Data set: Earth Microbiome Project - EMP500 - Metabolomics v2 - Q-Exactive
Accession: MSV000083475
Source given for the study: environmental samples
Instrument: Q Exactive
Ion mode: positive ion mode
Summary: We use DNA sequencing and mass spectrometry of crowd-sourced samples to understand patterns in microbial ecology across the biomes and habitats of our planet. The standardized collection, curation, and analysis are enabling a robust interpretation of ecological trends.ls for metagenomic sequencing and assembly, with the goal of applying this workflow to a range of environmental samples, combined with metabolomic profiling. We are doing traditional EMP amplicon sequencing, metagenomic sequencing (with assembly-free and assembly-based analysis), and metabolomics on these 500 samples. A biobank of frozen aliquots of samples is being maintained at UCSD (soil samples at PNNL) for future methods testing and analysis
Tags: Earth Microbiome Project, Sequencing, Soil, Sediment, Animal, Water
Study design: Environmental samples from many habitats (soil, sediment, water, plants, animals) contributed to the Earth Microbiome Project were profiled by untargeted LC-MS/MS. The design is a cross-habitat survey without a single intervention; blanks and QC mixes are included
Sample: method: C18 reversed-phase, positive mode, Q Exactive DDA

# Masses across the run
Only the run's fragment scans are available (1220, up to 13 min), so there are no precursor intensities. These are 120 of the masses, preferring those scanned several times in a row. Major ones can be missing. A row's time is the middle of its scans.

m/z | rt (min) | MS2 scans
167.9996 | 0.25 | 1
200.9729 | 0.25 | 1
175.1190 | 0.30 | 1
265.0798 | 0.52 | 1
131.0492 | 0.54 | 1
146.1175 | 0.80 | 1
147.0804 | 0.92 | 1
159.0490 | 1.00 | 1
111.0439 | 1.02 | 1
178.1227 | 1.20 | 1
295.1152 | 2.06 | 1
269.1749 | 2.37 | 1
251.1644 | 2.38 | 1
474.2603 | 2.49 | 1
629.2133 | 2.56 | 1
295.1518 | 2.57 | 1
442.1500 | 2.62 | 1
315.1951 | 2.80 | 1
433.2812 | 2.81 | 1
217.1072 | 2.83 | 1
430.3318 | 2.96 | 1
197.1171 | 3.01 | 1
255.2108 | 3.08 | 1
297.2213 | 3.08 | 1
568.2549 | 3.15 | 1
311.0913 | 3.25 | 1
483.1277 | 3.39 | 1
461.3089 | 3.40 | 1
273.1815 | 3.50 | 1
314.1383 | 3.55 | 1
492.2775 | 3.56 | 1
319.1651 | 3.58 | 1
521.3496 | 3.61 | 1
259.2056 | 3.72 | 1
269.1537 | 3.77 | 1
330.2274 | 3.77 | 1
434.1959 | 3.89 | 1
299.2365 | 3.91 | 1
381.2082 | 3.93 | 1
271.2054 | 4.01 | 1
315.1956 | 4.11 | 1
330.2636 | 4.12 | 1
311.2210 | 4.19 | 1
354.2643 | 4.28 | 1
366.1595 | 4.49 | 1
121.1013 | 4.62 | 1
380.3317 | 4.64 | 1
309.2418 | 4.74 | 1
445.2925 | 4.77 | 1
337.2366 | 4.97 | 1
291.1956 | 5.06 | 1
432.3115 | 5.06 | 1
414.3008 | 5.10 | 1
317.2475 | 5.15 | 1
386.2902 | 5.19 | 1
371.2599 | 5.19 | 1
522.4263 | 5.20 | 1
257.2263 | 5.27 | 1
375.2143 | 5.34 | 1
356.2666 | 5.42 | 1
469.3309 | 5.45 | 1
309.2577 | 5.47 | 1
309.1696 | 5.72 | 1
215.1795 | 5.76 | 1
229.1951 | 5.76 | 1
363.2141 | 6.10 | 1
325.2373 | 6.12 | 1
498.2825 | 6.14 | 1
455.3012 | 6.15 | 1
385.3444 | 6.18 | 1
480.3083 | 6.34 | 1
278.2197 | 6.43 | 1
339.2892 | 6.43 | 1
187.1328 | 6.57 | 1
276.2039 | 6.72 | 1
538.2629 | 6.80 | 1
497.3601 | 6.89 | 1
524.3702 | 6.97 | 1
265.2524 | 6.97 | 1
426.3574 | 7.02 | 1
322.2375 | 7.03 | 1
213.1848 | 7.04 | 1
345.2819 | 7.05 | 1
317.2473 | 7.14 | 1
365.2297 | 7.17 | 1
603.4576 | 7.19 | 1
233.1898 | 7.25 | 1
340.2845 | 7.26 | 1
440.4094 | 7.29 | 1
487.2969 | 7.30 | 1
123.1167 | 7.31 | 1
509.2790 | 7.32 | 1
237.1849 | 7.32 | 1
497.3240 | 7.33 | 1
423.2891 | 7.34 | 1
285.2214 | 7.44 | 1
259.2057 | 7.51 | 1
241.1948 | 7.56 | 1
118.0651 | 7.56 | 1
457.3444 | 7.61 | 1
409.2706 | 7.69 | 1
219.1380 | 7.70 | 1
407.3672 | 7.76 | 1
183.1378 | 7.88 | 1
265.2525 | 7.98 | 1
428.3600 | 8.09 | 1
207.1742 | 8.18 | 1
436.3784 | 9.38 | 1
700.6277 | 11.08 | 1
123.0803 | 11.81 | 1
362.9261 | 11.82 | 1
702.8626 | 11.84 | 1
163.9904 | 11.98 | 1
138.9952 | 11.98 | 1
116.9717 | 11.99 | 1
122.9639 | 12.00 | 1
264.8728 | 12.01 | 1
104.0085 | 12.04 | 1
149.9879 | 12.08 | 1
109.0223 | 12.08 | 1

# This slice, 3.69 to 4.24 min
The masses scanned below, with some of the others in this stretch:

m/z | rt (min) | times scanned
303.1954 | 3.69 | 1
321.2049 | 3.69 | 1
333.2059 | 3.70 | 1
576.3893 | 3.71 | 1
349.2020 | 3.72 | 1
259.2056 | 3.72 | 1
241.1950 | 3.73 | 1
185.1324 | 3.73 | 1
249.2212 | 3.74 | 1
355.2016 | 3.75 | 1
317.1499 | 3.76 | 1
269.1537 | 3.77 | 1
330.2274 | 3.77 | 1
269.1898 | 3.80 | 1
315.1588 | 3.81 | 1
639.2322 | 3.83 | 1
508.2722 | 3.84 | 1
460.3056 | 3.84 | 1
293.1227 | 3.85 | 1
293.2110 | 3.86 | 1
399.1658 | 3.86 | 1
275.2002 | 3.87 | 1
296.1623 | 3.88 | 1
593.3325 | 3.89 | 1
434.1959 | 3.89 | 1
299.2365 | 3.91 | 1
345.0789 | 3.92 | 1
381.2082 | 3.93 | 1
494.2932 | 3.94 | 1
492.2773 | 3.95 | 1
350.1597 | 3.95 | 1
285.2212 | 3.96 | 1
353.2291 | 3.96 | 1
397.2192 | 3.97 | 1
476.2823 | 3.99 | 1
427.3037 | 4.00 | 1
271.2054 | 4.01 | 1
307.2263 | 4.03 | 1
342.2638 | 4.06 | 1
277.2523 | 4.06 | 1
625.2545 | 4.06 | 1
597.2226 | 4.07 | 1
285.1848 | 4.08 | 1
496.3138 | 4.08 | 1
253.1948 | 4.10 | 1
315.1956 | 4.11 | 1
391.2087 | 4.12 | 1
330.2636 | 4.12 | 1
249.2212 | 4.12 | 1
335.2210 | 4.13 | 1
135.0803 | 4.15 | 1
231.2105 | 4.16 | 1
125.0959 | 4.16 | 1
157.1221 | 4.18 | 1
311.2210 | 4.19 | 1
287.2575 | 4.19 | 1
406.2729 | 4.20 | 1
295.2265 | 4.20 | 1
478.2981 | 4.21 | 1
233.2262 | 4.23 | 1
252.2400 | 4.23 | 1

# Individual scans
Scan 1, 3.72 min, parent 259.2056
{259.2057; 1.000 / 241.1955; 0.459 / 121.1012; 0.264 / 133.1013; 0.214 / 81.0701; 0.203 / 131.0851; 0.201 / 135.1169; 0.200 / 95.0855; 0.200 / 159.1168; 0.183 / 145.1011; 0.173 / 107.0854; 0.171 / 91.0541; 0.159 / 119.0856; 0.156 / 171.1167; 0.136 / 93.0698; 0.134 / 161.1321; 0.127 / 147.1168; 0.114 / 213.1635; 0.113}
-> Composition C18H27O+; not identified further.
Assigned peaks:
- 81.0701: C6H9+
- 91.0541: C7H7+
- 93.0698: C7H9+
- 95.0855: C7H11+
- 107.0854: C8H11+
- 119.0856: C9H11+
- 131.0851: C10H11+
- 145.1011: C11H13+
- 159.1168: C12H15+
- 161.1321: C12H17+ loss of C6H10O
- 171.1167: C13H15+ loss of C5H12O
- 213.1635: C16H21+ loss of C2H6O
- 241.1955: C18H25+ loss of H2O
- 259.2057: C18H27O+ precursor

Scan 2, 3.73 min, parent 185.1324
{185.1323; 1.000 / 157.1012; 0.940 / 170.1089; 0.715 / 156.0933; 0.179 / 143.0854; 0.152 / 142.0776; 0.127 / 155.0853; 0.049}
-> Composition C14H17+; not identified further.
Assigned peaks:
- 142.0776: C11H10+•
- 143.0854: C11H11+ loss of C3H6
- 155.0853: C12H11+ loss of C2H6
- 156.0933: C12H12+•
- 157.1012: C12H13+ loss of C2H4
- 170.1089: C13H14+•
- 185.1323: C14H17+ precursor

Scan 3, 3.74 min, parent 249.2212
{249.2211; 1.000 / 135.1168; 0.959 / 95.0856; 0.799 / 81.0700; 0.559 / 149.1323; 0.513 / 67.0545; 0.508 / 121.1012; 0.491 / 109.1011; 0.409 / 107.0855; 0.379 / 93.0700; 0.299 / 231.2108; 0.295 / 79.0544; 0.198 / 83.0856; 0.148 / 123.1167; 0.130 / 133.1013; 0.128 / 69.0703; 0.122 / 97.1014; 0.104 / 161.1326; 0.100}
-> Composition C17H29O+; not identified further.
Assigned peaks:
- 67.0545: C5H7+
- 69.0703: C5H9+
- 79.0544: C6H7+
- 81.0700: C6H9+
- 83.0856: C6H11+
- 93.0700: C7H9+
- 95.0856: C7H11+
- 97.1014: C7H13+
- 107.0855: C8H11+
- 109.1011: C8H13+
- 123.1167: C9H15+
- 149.1323: C11H17+
- 161.1326: C12H17+ loss of C5H12O
- 231.2108: C17H27+ loss of H2O
- 249.2211: C17H29O+ precursor

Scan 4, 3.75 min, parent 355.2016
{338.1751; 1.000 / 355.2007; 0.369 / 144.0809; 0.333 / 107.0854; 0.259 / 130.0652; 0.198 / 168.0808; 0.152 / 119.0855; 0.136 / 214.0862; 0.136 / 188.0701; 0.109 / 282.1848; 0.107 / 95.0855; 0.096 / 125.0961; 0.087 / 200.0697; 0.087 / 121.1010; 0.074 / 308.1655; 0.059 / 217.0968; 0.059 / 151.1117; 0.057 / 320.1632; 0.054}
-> Composition C21H27N2O3+; not identified further.
Assigned peaks:
- 95.0855: C7H11+
- 107.0854: C8H11+
- 119.0855: C9H11+
- 125.0961: C8H13O+
- 130.0652: C9H8N+
- 144.0809: C10H10N+
- 151.1117: C10H15O+
- 168.0808: C12H10N+
- 188.0701: C11H10NO2+
- 200.0697: C12H10NO2+
- 214.0862: C13H12NO2+
- 217.0968: C12H13N2O2+
- 282.1848: C19H24NO+ loss of C2H3NO2
- 308.1655: C20H22NO2+ loss of CH5NO
- 320.1632: C21H22NO2+ loss of H2O + NH3
- 338.1751: C21H24NO3+ loss of NH3
- 355.2007: C21H27N2O3+ precursor

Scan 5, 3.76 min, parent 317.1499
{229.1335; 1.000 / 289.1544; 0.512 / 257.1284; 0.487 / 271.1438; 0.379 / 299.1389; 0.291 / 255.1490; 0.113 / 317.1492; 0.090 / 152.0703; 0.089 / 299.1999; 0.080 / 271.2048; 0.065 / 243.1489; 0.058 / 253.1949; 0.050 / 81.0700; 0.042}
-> C17H21N2O4+; most likely C17H20N2O4 as [M+H]+. No structure assigned. Class: Tetrapyrroles and derivatives.
Ranked candidates for C17H20N2O4 [M+H]+:
- CCC1=C(C)C(=O)NC1=Cc1[nH]c(C=O)c(CCC(=O)O)c1C (in silico), p=11%
- CCC1=C(C)C(=Cc2[nH]c(C=O)c(CCC(=O)O)c2C)NC1=O (in silico), p=5%
- none of these, p=84%
Assigned peaks:
- 81.0700: C6H9+
- 152.0703: C8H10NO2+
- 229.1335: C14H17N2O+ loss of C3H4O3
- 243.1489: C15H19N2O+ loss of C2H2O3
- 255.1490: C16H19N2O+ loss of CH2O3
- 257.1284: C15H17N2O2+ loss of C2H4O2
- 271.1438: C16H19N2O2+ loss of CH2O2
- 289.1544: C16H21N2O3+ loss of CO
- 299.1389: C17H19N2O3+ loss of H2O
- 317.1492: C17H21N2O4+ precursor

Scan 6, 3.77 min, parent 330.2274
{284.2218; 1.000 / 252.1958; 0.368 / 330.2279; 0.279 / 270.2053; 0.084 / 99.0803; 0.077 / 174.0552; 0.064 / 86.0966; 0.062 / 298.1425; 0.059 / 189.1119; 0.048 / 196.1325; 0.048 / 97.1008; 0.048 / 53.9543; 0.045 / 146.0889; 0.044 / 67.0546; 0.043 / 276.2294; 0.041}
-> C17H32NO5+; most likely C17H31NO5 as [M+H]+. No structure assigned. Class: Carboxylic acids and derivatives.
Ranked candidates for C17H31NO5 [M+H]+:
- 2-[(10-methoxy-10-oxodecanoyl)amino]-4-methylpentanoic acid, COC(=O)CCCCCCCCC(=O)NC(CC(C)C)C(=O)O, p=11%
- CCC(C)C(NC(=O)CCCCCCCCC(=O)OC)C(=O)O (in silico), p=5%
- none of these, p=84%
Assigned peaks:
- 67.0546: C5H7+
- 86.0966: C5H12N+
- 97.1008: C7H13+
- 99.0803: C6H11O+
- 189.1119: C9H17O4+
- 196.1325: C11H18NO2+
- 252.1958: C15H26NO2+ loss of C2H6O3
- 270.2053: C15H28NO3+ loss of C2H4O2
- 284.2218: C16H30NO3+ loss of CH2O2
- 330.2279: C17H32NO5+ precursor

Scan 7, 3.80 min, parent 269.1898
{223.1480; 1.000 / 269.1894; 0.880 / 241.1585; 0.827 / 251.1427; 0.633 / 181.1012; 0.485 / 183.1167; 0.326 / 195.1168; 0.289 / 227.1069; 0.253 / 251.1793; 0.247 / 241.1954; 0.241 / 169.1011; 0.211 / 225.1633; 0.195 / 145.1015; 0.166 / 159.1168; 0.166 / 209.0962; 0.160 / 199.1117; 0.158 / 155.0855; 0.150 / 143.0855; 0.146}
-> Composition C19H25O+; not identified further.
Assigned peaks:
- 143.0855: C11H11+
- 145.1015: C11H13+
- 155.0855: C12H11+
- 159.1168: C12H15+
- 169.1011: C13H13+
- 181.1012: C14H13+ loss of C5H12O
- 183.1167: C14H15+ loss of C5H10O
- 195.1168: C15H15+ loss of C4H10O
- 199.1117: C14H15O+ loss of C5H10
- 223.1480: C17H19+ loss of C2H6O
- 225.1633: C17H21+ loss of C2H4O
- 241.1585: C17H21O+ loss of C2H4
- 241.1954: C18H25+ loss of CO
- 251.1793: C19H23+ loss of H2O
- 269.1894: C19H25O+ precursor

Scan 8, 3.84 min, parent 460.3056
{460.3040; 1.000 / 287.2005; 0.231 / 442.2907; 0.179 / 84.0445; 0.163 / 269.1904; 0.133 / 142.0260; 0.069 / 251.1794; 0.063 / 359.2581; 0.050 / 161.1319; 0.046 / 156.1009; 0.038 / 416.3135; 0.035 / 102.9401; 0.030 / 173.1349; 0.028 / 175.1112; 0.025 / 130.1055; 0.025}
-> Tentative composition C27H42NO5+.
Ranked candidates for C27H41NO5 [M+H]+:
- CC1C2C(CC3C4CC=C5CC(O)CCC5(C)C4CC(O)C32C)OC12CCC(C(=O)O)CN2, p=10%
- none of these, p=90%
Assigned peaks:
- 84.0445: C4H6NO+
- 142.0260: C6H6O4+•
- 156.1009: C8H14NO2+
- 161.1319: C12H17+
- 175.1112: C12H15O+
- 251.1794: C19H23+
- 269.1904: C19H25O+
- 287.2005: C19H27O2+
- 359.2581: C23H35O3+
- 460.3040: C27H42NO5+ precursor

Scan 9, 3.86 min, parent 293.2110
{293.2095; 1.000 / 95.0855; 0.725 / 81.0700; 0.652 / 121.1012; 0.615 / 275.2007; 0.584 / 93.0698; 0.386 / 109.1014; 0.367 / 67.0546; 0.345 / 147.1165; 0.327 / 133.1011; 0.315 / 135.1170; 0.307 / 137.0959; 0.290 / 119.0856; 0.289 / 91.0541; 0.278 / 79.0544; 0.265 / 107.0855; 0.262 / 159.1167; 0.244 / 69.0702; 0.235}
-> Composition C18H29O3+; not identified further. Class: Fatty Acyls.
Assigned peaks:
- 67.0546: C5H7+
- 69.0702: C5H9+
- 79.0544: C6H7+
- 81.0700: C6H9+
- 91.0541: C7H7+
- 93.0698: C7H9+
- 95.0855: C7H11+
- 107.0855: C8H11+
- 109.1014: C8H13+
- 119.0856: C9H11+
- 137.0959: C9H13O+
- 159.1167: C12H15+
- 275.2007: C18H27O2+ loss of H2O
- 293.2095: C18H29O3+ precursor

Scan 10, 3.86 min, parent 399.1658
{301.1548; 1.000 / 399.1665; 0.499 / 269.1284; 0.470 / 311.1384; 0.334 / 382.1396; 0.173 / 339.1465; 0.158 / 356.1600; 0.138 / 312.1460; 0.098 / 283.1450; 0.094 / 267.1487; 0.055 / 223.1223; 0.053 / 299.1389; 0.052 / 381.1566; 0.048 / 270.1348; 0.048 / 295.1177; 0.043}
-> Composition C20H23N4O5+; not identified further.
Assigned peaks:
- 223.1223: C15H15N2+
- 267.1487: C17H19N2O+
- 269.1284: C16H17N2O2+
- 283.1450: C17H19N2O2+
- 295.1177: C16H15N4O2+
- 299.1389: C17H19N2O3+
- 301.1548: C17H21N2O3+ loss of C3H2N2O2
- 311.1384: C18H19N2O3+ loss of C2H4N2O2
- 356.1600: C19H22N3O4+ loss of HNCO
- 381.1566: C20H21N4O4+ loss of H2O
- 382.1396: C20H20N3O5+ loss of NH3
- 399.1665: C20H23N4O5+ precursor

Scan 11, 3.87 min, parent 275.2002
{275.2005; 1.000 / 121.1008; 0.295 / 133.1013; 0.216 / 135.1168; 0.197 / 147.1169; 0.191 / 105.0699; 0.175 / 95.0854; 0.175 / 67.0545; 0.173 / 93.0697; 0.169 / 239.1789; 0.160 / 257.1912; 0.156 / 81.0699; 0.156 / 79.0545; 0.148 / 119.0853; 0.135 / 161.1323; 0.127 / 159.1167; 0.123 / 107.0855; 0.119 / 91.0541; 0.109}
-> Composition C18H27O2+; not identified further.
Assigned peaks:
- 67.0545: C5H7+
- 79.0545: C6H7+
- 81.0699: C6H9+
- 91.0541: C7H7+
- 93.0697: C7H9+
- 95.0854: C7H11+
- 105.0699: C8H9+
- 107.0855: C8H11+
- 119.0853: C9H11+
- 159.1167: C12H15+
- 161.1323: C12H17+
- 239.1789: C18H23+ loss of 2 H2O
- 275.2005: C18H27O2+ precursor

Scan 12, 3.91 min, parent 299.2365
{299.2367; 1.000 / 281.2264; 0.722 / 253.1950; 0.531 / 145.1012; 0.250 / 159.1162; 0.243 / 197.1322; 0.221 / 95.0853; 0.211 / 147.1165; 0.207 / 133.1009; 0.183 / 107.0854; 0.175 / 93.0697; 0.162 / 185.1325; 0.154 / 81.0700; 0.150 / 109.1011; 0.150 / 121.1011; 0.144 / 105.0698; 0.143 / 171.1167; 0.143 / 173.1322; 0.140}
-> Composition C21H31O+; not identified further. Class: Steroids and steroid derivatives.
Assigned peaks:
- 81.0700: C6H9+
- 93.0697: C7H9+
- 95.0853: C7H11+
- 105.0698: C8H9+
- 107.0854: C8H11+
- 109.1011: C8H13+
- 145.1012: C11H13+
- 159.1162: C12H15+
- 171.1167: C13H15+
- 173.1322: C13H17+
- 185.1325: C14H17+
- 197.1322: C15H17+
- 253.1950: C19H25+ loss of C2H6O
- 281.2264: C21H29+ loss of H2O
- 299.2367: C21H31O+ precursor

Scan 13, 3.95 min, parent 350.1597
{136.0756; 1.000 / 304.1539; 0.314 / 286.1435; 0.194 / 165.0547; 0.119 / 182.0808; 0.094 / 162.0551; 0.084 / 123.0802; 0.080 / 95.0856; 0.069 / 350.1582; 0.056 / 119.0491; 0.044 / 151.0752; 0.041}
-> C18H24NO6+; most likely C18H23NO6 as [M+H]+. No structure assigned. Class: Carboxylic acids and derivatives.
Assigned peaks:
- 95.0856: C7H11+
- 119.0491: C8H7O+
- 123.0802: C8H11O+
- 136.0756: C8H10NO+
- 151.0752: C9H11O2+
- 162.0551: C9H8NO2+
- 165.0547: C9H9O3+
- 182.0808: C9H12NO3+
- 286.1435: C17H20NO3+ loss of CH2O2 + H2O
- 304.1539: C17H22NO4+ loss of CH2O2
- 350.1582: C18H24NO6+ precursor

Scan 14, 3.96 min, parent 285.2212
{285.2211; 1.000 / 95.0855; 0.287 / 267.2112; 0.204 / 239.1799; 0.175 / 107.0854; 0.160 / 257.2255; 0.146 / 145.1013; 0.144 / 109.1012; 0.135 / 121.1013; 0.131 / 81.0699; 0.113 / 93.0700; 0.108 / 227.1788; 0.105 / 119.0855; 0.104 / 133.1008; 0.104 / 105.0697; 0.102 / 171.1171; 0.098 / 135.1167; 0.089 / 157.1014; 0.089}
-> Composition C20H29O+; not identified further.
Ranked candidates for C20H30O2 [M+H-H2O]+:
- C=C1CC23CCC4C(C)(C=O)CCCC4(C)C2CC(O)C1C3, p=7%
- C=C1C2CCC3C4(C=O)CCCC(C)(C)C4CCC3(C2)C1O, p=5%
- none of these, p=88%
Assigned peaks:
- 81.0699: C6H9+
- 93.0700: C7H9+
- 95.0855: C7H11+
- 105.0697: C8H9+
- 107.0854: C8H11+
- 109.1012: C8H13+
- 119.0855: C9H11+
- 145.1013: C11H13+
- 157.1014: C12H13+
- 171.1171: C13H15+
- 227.1788: C17H23+ loss of C3H6O
- 239.1799: C18H23+ loss of C2H6O
- 257.2255: C19H29+ loss of CO
- 267.2112: C20H27+ loss of H2O
- 285.2211: C20H29O+ precursor

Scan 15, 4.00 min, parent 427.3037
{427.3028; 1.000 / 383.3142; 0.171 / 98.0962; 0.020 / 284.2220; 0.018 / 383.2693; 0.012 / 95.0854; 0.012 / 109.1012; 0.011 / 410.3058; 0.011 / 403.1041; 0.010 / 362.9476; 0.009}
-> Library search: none. No confident formula. Neutral losses: CO2 to 383.3142. Low-mass fragments fit 109.1012 C8H13+, 98.0962 C6H12N+, 95.0854 C7H11+.

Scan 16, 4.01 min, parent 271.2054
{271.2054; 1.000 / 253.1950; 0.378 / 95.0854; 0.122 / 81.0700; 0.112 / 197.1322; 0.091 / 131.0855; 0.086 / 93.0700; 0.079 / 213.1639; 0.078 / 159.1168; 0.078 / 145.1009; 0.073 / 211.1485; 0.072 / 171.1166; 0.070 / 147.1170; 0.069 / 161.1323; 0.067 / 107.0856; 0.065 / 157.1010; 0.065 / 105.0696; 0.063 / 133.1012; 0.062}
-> Composition C19H27O+; not identified further. Class: Steroids and steroid derivatives.
Assigned peaks:
- 81.0700: C6H9+
- 93.0700: C7H9+
- 95.0854: C7H11+
- 105.0696: C8H9+
- 107.0856: C8H11+
- 131.0855: C10H11+
- 145.1009: C11H13+
- 157.1010: C12H13+
- 159.1168: C12H15+
- 161.1323: C12H17+
- 171.1166: C13H15+
- 197.1322: C15H17+ loss of C4H10O
- 211.1485: C16H19+ loss of C3H8O
- 213.1639: C16H21+ loss of C3H6O
- 253.1950: C19H25+ loss of H2O
- 271.2054: C19H27O+ precursor

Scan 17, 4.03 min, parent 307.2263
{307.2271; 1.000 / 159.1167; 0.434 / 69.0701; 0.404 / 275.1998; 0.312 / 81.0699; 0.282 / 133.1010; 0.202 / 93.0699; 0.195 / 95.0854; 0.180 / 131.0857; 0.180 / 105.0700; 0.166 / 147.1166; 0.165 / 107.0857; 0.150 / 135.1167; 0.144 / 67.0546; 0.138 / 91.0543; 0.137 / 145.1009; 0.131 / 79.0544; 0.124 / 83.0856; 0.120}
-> Composition C19H31O3+; not identified further.
Ranked candidates for C19H30O3 [M+H]+:
- CCC=CCC1C(=O)C=CC1CCCCCCCC(=O)OC, p=10%
- none of these, p=90%
Assigned peaks:
- 67.0546: C5H7+
- 69.0701: C5H9+
- 79.0544: C6H7+
- 81.0699: C6H9+
- 83.0856: C6H11+
- 91.0543: C7H7+
- 93.0699: C7H9+
- 95.0854: C7H11+
- 105.0700: C8H9+
- 107.0857: C8H11+
- 131.0857: C10H11+
- 145.1009: C11H13+
- 159.1167: C12H15+
- 275.1998: C18H27O2+ loss of CH4O
- 307.2271: C19H31O3+ precursor

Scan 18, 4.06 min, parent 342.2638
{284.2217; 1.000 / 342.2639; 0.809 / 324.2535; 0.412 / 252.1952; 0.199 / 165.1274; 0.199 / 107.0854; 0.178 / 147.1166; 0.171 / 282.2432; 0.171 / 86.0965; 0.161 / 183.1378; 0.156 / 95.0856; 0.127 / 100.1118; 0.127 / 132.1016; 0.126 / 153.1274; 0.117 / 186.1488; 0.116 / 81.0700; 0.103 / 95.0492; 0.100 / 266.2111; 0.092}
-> Composition C19H36NO4+; not identified further.
Assigned peaks:
- 81.0700: C6H9+
- 86.0965: C5H12N+
- 95.0492: C6H7O+
- 95.0856: C7H11+
- 100.1118: C6H14N+
- 107.0854: C8H11+
- 132.1016: C6H14NO2+
- 153.1274: C10H17O+
- 165.1274: C11H17O+
- 183.1378: C11H19O2+
- 186.1488: C10H20NO2+
- 252.1952: C15H26NO2+ loss of C4H10O2
- 266.2111: C16H28NO2+ loss of C3H8O2
- 282.2432: C17H32NO2+ loss of C2H4O2
- 284.2217: C16H30NO3+ loss of C3H6O
- 324.2535: C19H34NO3+ loss of H2O
- 342.2639: C19H36NO4+ precursor

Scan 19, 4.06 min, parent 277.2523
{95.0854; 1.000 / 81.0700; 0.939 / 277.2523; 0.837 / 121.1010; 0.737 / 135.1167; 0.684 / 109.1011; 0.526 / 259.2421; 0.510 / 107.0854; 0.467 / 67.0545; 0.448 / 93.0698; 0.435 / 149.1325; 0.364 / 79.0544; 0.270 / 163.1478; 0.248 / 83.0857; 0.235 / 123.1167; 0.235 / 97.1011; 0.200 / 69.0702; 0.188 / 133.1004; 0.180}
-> Composition C19H33O+; not identified further.
Assigned peaks:
- 67.0545: C5H7+
- 69.0702: C5H9+
- 79.0544: C6H7+
- 81.0700: C6H9+
- 83.0857: C6H11+
- 93.0698: C7H9+
- 95.0854: C7H11+
- 97.1011: C7H13+
- 107.0854: C8H11+
- 109.1011: C8H13+
- 123.1167: C9H15+
- 149.1325: C11H17+
- 163.1478: C12H19+
- 259.2421: C19H31+ loss of H2O
- 277.2523: C19H33O+ precursor

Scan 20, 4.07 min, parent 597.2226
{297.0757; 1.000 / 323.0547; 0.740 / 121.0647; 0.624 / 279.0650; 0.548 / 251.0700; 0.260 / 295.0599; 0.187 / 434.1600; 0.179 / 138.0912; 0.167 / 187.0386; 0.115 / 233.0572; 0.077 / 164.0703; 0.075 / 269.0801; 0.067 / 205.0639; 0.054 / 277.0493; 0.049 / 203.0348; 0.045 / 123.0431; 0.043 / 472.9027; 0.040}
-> C34H33N2O8+; most likely C34H32N2O8 as [M+H]+. No structure assigned.
Ranked candidates for C34H32N2O8 [M+H]+:
- O=C(C=Cc1cc(O)c2c(c1)C(C(=O)NCCc1ccc(O)cc1)C(c1ccc(O)c(O)c1)O2)NCCc1ccc(O)cc1, p=49%
- none of these, p=51%
Assigned peaks:
- 121.0647: C8H9O+
- 123.0431: C7H7O2+
- 138.0912: C8H12NO+
- 164.0703: C9H10NO2+
- 187.0386: C11H7O3+
- 203.0348: C11H7O4+
- 205.0639: C15H9O+
- 251.0700: C16H11O3+
- 269.0801: C16H13O4+
- 277.0493: C17H9O4+
- 279.0650: C17H11O4+
- 295.0599: C17H11O5+
- 297.0757: C17H13O5+
- 323.0547: C18H11O6+
- 434.1600: C25H24NO6+

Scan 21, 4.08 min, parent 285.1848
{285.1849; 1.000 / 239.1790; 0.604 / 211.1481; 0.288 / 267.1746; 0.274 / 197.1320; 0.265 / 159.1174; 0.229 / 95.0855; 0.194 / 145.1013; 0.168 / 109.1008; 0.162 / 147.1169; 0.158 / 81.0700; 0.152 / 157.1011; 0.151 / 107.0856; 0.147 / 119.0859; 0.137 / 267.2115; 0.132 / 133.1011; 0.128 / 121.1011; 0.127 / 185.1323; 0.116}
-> Composition C19H25O2+; not identified further.
Assigned peaks:
- 81.0700: C6H9+
- 95.0855: C7H11+
- 107.0856: C8H11+
- 109.1008: C8H13+
- 119.0859: C9H11+
- 145.1013: C11H13+
- 157.1011: C12H13+
- 159.1174: C12H15+
- 185.1323: C14H17+
- 197.1320: C15H17+ loss of C4H8O2
- 211.1481: C16H19+ loss of C3H6O2
- 239.1790: C18H23+ loss of CH2O2
- 267.1746: C19H23O+ loss of H2O
- 285.1849: C19H25O2+ precursor

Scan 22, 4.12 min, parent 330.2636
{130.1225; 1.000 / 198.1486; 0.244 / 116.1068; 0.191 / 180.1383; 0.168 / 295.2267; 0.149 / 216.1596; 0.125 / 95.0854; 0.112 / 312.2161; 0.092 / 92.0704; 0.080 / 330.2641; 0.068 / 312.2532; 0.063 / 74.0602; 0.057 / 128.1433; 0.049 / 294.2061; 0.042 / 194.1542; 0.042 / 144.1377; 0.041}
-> Composition C18H36NO4+; not identified further.
Assigned peaks:
- 74.0602: C3H8NO+
- 92.0704: C3H10NO2+
- 95.0854: C7H11+
- 116.1068: C6H14NO+
- 128.1433: C8H18N+
- 130.1225: C7H16NO+
- 144.1377: C8H18NO+
- 180.1383: C11H18NO+
- 198.1486: C11H20NO2+
- 216.1596: C11H22NO3+
- 295.2267: C18H31O3+ loss of H2O + NH3
- 312.2532: C18H34NO3+ loss of H2O
- 330.2641: C18H36NO4+ precursor

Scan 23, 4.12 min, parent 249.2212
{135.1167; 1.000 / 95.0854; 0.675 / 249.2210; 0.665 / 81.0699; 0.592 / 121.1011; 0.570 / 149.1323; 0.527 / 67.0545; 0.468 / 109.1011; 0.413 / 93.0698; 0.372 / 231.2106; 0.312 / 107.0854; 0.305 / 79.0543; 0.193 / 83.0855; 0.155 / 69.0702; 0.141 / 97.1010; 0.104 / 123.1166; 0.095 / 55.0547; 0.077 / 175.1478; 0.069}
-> Composition C17H29O+; not identified further.
Assigned peaks:
- 55.0547: C4H7+
- 67.0545: C5H7+
- 69.0702: C5H9+
- 79.0543: C6H7+
- 81.0699: C6H9+
- 83.0855: C6H11+
- 93.0698: C7H9+
- 95.0854: C7H11+
- 97.1010: C7H13+
- 107.0854: C8H11+
- 109.1011: C8H13+
- 123.1166: C9H15+
- 149.1323: C11H17+
- 175.1478: C13H19+ loss of C4H10O
- 231.2106: C17H27+ loss of H2O
- 249.2210: C17H29O+ precursor

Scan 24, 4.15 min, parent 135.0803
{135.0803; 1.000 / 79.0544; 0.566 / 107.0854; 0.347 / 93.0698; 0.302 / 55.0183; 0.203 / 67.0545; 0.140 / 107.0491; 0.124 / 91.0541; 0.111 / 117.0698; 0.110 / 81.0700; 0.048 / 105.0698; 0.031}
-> Composition C9H11O+; not identified further.
Assigned peaks:
- 55.0183: C3H3O+ loss of C6H8
- 67.0545: C5H7+ loss of C4H4O
- 79.0544: C6H7+ loss of C3H4O
- 81.0700: C6H9+ loss of C3H2O
- 91.0541: C7H7+ loss of C2H4O
- 93.0698: C7H9+ loss of C2H2O
- 105.0698: C8H9+ loss of CH2O
- 107.0491: C7H7O+ loss of C2H4
- 107.0854: C8H11+ loss of CO
- 117.0698: C9H9+ loss of H2O
- 135.0803: C9H11O+ precursor

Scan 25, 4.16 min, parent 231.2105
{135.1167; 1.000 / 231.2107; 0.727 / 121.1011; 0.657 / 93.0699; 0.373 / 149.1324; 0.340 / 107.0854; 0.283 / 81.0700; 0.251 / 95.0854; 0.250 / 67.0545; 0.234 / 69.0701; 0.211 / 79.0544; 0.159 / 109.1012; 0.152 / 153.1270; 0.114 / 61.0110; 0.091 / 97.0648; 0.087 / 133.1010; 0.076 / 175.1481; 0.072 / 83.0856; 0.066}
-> Composition C17H27+; not identified further.
Ranked candidates for C17H28O [M+H-H2O]+:
- OC1(C2CCC3CCCCC3C2)C2CCCCC21, p=5%
- 8-(cyclohepten-1-yl)spiro[4.5]decan-8-ol, OC1(C2=CCCCCC2)CCC2(CCCC2)CC1, p=5%
- di(cycloocten-1-yl)methanol, OC(C1=CCCCCCC1)C1=CCCCCCC1, p=4%
- none of these, p=86%
Assigned peaks:
- 67.0545: C5H7+
- 69.0701: C5H9+
- 79.0544: C6H7+
- 81.0700: C6H9+
- 83.0856: C6H11+
- 93.0699: C7H9+
- 95.0854: C7H11+
- 107.0854: C8H11+
- 109.1012: C8H13+
- 149.1324: C11H17+ loss of C6H10
- 175.1481: C13H19+ loss of C4H8
- 231.2107: C17H27+ precursor

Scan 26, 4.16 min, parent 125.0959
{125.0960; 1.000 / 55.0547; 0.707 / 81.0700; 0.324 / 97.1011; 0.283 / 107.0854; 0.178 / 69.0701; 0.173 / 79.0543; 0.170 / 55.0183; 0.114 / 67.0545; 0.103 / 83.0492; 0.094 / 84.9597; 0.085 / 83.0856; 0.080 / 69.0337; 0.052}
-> Composition C8H13O+; not identified further.
Assigned peaks:
- 55.0183: C3H3O+ loss of C5H10
- 55.0547: C4H7+ loss of C4H6O
- 67.0545: C5H7+ loss of C3H6O
- 69.0337: C4H5O+ loss of C4H8
- 69.0701: C5H9+ loss of C3H4O
- 79.0543: C6H7+ loss of C2H6O
- 81.0700: C6H9+ loss of C2H4O
- 83.0492: C5H7O+ loss of C3H6
- 83.0856: C6H11+ loss of C2H2O
- 97.1011: C7H13+ loss of CO
- 107.0854: C8H11+ loss of H2O
- 125.0960: C8H13O+ precursor

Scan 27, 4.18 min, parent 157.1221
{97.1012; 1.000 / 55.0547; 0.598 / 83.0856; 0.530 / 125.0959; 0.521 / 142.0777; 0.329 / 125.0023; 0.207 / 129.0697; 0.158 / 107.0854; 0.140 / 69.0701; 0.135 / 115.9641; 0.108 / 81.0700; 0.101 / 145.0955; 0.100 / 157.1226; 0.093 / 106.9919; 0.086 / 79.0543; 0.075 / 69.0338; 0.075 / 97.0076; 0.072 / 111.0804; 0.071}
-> Composition C9H17O2+; not identified further.
Assigned peaks:
- 55.0547: C4H7+
- 69.0338: C4H5O+ loss of C5H12O
- 69.0701: C5H9+ loss of C4H8O2
- 79.0543: C6H7+
- 81.0700: C6H9+ loss of C3H8O2
- 83.0856: C6H11+ loss of C3H6O2
- 97.1012: C7H13+ loss of C2H4O2
- 107.0854: C8H11+
- 111.0804: C7H11O+ loss of C2H6O
- 125.0959: C8H13O+ loss of CH4O
- 157.1226: C9H17O2+ precursor

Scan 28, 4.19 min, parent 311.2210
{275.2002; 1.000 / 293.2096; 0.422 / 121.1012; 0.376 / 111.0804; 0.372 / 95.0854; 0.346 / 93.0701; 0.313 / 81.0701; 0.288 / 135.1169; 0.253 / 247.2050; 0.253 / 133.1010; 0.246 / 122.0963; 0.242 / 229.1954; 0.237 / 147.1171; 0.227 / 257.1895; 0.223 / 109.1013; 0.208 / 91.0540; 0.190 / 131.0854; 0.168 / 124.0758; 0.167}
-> Composition C18H31O4+; not identified further. Class: Fatty Acyls.
Assigned peaks:
- 81.0701: C6H9+
- 91.0540: C7H7+
- 93.0701: C7H9+
- 95.0854: C7H11+
- 109.1013: C8H13+
- 111.0804: C7H11O+
- 131.0854: C10H11+
- 229.1954: C17H25+
- 247.2050: C17H27O+ loss of CH2O2 + H2O
- 257.1895: C18H25O+ loss of 3 H2O
- 275.2002: C18H27O2+ loss of 2 H2O

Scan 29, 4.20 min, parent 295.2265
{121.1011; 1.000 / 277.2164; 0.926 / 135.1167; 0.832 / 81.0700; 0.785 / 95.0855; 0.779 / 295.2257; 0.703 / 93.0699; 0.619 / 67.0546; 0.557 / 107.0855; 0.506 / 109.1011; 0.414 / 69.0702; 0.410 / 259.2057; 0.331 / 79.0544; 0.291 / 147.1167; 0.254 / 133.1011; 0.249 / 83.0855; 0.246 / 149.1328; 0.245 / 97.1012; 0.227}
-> Composition C18H31O3+; not identified further.
Assigned peaks:
- 67.0546: C5H7+
- 69.0702: C5H9+
- 79.0544: C6H7+
- 81.0700: C6H9+
- 83.0855: C6H11+
- 93.0699: C7H9+
- 95.0855: C7H11+
- 97.1012: C7H13+
- 107.0855: C8H11+
- 109.1011: C8H13+
- 149.1328: C11H17+
- 259.2057: C18H27O+ loss of 2 H2O
- 277.2164: C18H29O2+ loss of H2O
- 295.2257: C18H31O3+ precursor

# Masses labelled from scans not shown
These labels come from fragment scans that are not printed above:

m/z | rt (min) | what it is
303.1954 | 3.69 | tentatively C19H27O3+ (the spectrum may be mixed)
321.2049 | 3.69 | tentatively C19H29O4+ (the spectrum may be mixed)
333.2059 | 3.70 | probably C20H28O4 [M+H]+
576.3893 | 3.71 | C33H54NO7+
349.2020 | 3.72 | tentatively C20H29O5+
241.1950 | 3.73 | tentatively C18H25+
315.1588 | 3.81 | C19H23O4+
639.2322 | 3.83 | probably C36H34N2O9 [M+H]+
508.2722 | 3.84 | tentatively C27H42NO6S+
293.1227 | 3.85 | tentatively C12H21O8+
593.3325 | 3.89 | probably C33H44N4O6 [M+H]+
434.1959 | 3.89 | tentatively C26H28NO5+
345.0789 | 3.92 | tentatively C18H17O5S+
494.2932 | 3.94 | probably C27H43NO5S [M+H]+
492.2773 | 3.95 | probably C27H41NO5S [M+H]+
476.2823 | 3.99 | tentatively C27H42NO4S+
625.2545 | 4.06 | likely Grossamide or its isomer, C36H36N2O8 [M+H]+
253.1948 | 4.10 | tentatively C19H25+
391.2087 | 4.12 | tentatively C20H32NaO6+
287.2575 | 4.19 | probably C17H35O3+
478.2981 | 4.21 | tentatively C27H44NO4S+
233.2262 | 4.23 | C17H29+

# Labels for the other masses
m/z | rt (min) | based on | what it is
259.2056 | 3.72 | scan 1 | C18H27O+
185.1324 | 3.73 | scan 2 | C14H17+
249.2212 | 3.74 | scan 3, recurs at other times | C17H29O+ (perhaps background, or a peak's tail)
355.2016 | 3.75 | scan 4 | C21H27N2O3+
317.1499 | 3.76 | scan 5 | probably C17H20N2O4 [M+H]+
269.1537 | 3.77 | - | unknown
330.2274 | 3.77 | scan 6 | probably C17H31NO5 [M+H]+
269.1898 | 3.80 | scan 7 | C19H25O+
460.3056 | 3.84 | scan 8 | tentatively C27H42NO5+
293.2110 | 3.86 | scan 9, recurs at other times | C18H29O3+ (perhaps background, or a peak's tail)
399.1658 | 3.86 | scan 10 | C20H23N4O5+
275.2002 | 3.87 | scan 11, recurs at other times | C18H27O2+ (perhaps background, or a peak's tail)
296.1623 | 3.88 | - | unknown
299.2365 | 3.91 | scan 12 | C21H31O+
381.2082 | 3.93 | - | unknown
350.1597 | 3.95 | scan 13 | probably C18H23NO6 [M+H]+
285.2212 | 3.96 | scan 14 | C20H29O+
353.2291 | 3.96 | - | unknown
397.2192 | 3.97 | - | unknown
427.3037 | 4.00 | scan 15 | unknown
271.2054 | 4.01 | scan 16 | C19H27O+
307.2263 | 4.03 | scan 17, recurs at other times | C19H31O3+ (perhaps background, or a peak's tail)
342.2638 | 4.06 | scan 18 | C19H36NO4+
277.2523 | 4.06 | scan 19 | C19H33O+
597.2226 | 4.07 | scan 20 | probably C34H32N2O8 [M+H]+
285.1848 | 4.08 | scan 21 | C19H25O2+
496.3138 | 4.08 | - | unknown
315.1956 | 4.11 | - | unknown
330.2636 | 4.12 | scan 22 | C18H36NO4+
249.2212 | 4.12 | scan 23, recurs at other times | C17H29O+ (perhaps background, or a peak's tail)
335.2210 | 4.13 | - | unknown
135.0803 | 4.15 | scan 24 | C9H11O+
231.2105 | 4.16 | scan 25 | C17H27+
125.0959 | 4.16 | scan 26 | C8H13O+
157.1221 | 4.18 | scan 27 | C9H17O2+
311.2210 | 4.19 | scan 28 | C18H31O4+
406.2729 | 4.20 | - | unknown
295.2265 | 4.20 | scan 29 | C18H31O3+
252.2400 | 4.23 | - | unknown